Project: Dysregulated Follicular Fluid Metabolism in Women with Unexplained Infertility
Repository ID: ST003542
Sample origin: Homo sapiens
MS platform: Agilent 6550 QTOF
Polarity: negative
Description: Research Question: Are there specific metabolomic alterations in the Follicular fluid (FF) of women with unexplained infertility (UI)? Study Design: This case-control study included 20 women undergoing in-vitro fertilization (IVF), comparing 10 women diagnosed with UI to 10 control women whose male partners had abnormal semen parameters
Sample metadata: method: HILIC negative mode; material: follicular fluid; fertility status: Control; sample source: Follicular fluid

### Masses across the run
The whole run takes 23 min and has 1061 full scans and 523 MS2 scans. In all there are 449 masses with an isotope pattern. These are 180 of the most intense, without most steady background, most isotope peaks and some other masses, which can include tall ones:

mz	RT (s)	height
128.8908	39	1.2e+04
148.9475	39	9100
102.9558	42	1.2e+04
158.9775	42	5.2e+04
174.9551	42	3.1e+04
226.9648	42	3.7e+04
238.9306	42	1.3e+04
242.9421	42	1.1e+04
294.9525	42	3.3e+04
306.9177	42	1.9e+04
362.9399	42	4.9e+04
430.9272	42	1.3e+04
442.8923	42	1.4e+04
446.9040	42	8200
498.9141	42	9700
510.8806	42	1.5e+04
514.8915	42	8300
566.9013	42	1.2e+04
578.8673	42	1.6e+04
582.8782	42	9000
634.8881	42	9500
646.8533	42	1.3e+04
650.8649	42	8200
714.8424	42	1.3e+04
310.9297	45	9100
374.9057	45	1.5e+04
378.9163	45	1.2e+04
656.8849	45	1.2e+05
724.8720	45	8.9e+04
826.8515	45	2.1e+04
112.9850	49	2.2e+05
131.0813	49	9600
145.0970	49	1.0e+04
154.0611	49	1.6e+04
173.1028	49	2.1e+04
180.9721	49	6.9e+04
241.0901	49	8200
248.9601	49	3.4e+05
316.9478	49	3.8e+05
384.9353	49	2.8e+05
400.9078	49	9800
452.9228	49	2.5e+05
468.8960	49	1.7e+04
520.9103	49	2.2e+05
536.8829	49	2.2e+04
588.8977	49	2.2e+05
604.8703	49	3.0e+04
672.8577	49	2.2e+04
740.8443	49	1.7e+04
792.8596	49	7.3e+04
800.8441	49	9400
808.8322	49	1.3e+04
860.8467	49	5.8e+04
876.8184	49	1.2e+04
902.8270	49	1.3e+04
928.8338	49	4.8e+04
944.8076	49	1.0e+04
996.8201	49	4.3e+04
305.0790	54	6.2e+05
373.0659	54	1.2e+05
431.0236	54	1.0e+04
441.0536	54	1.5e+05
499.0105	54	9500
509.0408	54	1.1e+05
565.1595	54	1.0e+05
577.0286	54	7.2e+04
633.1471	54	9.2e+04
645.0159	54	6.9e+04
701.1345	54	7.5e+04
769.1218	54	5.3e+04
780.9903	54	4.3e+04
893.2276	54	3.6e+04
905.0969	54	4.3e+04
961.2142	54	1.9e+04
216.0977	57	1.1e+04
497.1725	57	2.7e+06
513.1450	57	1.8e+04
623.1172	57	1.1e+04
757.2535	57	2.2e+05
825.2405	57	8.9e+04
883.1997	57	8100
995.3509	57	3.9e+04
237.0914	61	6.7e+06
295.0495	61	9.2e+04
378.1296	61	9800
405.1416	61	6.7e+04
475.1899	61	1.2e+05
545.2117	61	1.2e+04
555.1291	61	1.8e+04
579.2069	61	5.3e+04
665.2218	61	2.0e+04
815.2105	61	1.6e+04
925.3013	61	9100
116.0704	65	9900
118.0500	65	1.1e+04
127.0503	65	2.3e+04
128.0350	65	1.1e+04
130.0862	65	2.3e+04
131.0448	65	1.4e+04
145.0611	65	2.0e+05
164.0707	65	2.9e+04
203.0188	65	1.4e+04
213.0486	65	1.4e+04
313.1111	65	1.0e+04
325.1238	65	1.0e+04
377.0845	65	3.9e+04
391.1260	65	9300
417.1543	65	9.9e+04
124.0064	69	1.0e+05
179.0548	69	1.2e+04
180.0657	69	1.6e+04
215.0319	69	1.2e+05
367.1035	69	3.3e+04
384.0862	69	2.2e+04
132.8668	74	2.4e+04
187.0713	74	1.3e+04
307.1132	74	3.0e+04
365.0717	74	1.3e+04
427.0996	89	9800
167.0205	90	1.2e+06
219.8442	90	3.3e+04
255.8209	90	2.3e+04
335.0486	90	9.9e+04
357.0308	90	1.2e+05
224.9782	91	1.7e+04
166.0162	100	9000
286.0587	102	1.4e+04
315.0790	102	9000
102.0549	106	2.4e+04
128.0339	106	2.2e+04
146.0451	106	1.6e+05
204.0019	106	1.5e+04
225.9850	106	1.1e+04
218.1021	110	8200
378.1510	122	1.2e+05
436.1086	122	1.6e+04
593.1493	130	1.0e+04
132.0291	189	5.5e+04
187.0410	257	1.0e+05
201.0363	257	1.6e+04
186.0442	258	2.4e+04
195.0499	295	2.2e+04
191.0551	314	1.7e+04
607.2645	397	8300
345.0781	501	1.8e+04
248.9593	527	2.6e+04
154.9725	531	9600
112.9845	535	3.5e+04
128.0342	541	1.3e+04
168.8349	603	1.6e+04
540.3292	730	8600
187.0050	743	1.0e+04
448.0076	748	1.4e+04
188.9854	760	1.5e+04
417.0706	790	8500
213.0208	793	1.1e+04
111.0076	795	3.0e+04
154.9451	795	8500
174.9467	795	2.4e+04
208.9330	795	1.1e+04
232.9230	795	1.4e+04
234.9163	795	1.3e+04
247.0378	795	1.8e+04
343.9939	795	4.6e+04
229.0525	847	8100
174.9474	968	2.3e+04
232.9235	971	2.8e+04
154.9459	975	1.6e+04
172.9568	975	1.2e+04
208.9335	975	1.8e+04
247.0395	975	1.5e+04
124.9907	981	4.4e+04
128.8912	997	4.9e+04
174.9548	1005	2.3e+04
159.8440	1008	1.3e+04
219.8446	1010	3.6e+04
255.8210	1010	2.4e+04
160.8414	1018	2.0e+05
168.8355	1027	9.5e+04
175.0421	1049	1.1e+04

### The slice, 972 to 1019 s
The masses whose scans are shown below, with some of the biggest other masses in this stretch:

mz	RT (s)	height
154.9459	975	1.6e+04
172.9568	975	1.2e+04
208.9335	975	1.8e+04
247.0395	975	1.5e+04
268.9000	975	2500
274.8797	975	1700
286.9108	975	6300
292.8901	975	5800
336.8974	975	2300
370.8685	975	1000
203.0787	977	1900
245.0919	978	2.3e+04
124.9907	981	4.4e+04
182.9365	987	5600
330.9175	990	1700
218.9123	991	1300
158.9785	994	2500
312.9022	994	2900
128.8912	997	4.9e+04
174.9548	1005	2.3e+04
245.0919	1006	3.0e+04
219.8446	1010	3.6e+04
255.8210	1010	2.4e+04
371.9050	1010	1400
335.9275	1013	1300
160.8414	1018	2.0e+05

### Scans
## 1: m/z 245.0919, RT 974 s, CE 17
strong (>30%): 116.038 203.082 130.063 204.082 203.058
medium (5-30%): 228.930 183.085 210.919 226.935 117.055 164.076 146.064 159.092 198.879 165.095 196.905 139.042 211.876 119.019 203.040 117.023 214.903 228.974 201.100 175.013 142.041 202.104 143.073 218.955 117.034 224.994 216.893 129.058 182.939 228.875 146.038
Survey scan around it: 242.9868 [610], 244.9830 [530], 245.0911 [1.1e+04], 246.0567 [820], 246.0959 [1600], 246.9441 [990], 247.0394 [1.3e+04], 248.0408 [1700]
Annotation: Ion C13H13N2O3-, likely [M-H]- of C13H14N2O3; structure open.

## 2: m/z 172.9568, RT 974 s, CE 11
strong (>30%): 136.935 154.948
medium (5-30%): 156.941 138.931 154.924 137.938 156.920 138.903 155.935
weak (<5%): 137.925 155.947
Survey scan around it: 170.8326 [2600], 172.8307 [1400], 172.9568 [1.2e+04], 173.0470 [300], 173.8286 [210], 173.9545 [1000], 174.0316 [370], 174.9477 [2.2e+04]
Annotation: Likely inorganic or metal-containing ion.

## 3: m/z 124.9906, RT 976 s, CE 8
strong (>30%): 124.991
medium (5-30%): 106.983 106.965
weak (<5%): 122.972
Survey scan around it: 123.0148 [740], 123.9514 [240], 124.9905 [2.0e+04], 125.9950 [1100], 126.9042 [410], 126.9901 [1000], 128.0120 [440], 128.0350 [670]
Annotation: Composition C2H5O4S-; not identified further.

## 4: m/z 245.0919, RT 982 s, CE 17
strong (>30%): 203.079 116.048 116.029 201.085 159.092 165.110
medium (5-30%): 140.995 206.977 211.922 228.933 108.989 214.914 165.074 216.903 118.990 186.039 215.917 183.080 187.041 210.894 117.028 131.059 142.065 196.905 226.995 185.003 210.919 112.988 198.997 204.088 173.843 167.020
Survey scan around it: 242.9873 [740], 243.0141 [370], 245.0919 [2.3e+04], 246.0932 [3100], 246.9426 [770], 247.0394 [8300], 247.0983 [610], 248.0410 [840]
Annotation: Ion C13H13N2O3-, likely [M-H]- of C13H14N2O3; structure open. Some main peaks are unassigned, so the spectrum may be mixed.

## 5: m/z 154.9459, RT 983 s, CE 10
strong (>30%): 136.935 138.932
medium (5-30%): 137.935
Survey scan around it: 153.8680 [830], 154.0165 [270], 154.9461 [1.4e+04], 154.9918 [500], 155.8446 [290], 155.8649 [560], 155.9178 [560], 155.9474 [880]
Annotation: Likely inorganic or metal-containing ion. A better scan would help confirm this.

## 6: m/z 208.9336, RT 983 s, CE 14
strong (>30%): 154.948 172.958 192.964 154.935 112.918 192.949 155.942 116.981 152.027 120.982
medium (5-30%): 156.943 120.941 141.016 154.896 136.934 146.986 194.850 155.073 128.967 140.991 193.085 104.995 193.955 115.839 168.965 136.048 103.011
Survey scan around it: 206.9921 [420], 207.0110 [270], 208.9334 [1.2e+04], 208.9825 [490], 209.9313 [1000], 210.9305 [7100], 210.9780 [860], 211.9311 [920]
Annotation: Losses from the precursor: HCl to 172.958, HPO3 to 128.967. No confident formula. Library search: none.

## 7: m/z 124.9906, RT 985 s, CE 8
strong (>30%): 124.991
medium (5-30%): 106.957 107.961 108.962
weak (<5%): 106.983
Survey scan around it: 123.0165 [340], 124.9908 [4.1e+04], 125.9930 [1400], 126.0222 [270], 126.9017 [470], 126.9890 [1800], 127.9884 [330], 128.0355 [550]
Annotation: Ion C2H5O4S-, likely [M-H]- of C2H6O4S; structure open.

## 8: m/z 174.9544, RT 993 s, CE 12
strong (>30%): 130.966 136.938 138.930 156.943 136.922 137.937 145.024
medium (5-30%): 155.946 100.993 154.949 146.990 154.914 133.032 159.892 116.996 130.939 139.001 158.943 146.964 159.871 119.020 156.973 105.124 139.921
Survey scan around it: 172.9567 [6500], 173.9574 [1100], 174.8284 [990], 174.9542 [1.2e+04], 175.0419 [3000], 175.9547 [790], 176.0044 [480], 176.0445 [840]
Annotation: Ion formula probably CH5O6P2-. A better scan would help confirm this. Some main peaks are unassigned, so the spectrum may be mixed.

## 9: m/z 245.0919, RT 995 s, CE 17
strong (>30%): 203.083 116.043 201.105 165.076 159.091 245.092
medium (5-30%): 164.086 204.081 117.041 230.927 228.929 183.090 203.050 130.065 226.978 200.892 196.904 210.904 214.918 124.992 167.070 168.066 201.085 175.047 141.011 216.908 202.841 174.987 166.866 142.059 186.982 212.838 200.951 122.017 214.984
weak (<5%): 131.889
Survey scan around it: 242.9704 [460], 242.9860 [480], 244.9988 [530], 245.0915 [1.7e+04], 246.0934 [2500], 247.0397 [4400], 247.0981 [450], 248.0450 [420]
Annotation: Ion C13H13N2O3-, likely [M-H]- of C13H14N2O3; structure open. Some main peaks are unassigned, so the spectrum may be mixed.

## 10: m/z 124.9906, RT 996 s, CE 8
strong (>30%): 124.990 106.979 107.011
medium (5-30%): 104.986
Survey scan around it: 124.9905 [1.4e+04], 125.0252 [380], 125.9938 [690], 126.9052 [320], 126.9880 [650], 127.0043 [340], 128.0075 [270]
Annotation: Ion C2H5O4S-, likely [M-H]- of C2H6O4S; structure open.
Structure candidates for C2H6O4S [M-H]-, most likely first: Isethionic acid, O=S(=O)(O)CCO: 0.49; 1-sulfanylethane-1,1,2,2-tetrol, OC(O)C(O)(O)S: 0.12; 2-sulfanylethane-1,1,1,2-tetrol, OC(S)C(O)(O)O: 0.07; not listed: 0.32
Peak assignments: 106.979 = C2H3O3S- (H2O lost); 124.990 = C2H5O4S- (precursor)

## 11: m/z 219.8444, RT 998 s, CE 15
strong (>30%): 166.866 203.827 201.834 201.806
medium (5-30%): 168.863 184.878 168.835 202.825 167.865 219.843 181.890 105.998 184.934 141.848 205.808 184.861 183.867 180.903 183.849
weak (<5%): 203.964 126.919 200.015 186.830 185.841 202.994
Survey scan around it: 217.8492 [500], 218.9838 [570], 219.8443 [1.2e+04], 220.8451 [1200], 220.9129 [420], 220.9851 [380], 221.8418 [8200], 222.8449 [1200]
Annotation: Likely inorganic or metal-containing ion.

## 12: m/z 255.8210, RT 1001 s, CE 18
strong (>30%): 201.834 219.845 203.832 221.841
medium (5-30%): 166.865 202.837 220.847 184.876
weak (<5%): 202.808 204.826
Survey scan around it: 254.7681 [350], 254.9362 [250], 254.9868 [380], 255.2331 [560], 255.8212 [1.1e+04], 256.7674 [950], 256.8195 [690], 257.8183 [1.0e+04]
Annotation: Likely inorganic or metal-containing ion.

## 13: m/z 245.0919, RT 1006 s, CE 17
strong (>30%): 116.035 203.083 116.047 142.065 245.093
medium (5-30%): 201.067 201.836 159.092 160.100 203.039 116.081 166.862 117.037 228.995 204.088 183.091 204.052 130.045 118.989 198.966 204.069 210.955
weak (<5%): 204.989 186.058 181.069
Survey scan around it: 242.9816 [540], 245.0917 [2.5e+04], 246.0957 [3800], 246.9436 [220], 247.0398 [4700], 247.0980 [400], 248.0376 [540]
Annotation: Tentatively N-Acetyltryptophan, CC(=O)NC(Cc1c[nH]c2ccccc12)C(=O)O or a related isomer (C13H14N2O3, [M-H]-).
Structure candidates for C13H14N2O3 [M-H]-, most likely first: N-Acetyltryptophan, CC(=O)NC(Cc1c[nH]c2ccccc12)C(=O)O: 0.34; not listed: 0.66
Peak assignments: 116.035 = C4H6NO3-; 142.065 = C10H8N-; 159.092 = C10H11N2- (C3H2O3 lost); 160.100 = C10H12N2-•; 183.091 = C12H11N2- (CH2O3 lost); 245.093 = C13H13N2O3- (precursor)

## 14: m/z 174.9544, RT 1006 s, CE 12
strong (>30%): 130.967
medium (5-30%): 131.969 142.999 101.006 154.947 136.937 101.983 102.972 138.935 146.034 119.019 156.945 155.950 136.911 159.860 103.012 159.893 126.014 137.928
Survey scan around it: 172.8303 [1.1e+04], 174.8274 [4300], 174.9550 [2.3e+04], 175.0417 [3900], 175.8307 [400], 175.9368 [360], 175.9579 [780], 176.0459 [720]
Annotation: Losses from the precursor: H2O to 156.945, HF to 154.947. No confident formula. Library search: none.

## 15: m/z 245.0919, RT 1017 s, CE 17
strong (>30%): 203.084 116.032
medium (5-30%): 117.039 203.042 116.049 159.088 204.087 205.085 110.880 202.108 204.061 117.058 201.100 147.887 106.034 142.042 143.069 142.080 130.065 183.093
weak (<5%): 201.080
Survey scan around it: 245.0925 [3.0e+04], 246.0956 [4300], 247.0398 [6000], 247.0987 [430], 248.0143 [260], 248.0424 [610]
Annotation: Ion formula probably C13H13N2O3-. Some main peaks are unassigned, so the spectrum may be mixed.

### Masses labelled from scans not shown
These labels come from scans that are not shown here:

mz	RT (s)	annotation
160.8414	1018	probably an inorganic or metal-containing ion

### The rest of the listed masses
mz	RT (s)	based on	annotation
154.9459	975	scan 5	probably an inorganic or metal-containing ion
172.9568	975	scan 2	probably an inorganic or metal-containing ion
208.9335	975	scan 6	unassigned
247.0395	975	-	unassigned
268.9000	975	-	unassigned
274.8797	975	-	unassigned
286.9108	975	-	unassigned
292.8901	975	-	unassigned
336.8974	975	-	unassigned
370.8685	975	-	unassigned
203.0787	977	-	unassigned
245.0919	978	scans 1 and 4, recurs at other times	probably C13H14N2O3 [M-H]- (perhaps background, or a peak's tail)
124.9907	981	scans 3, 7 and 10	probably C2H6O4S [M-H]-
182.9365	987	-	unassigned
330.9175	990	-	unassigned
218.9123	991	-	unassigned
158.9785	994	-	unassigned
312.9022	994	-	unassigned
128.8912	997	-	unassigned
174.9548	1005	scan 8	tentatively CH5O6P2- (the spectrum may be mixed)
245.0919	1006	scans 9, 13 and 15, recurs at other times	tentatively N-Acetyltryptophan or an isomer, C13H14N2O3 [M-H]- (perhaps background, or a peak's tail)
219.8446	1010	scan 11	probably an inorganic or metal-containing ion
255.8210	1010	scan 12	probably an inorganic or metal-containing ion
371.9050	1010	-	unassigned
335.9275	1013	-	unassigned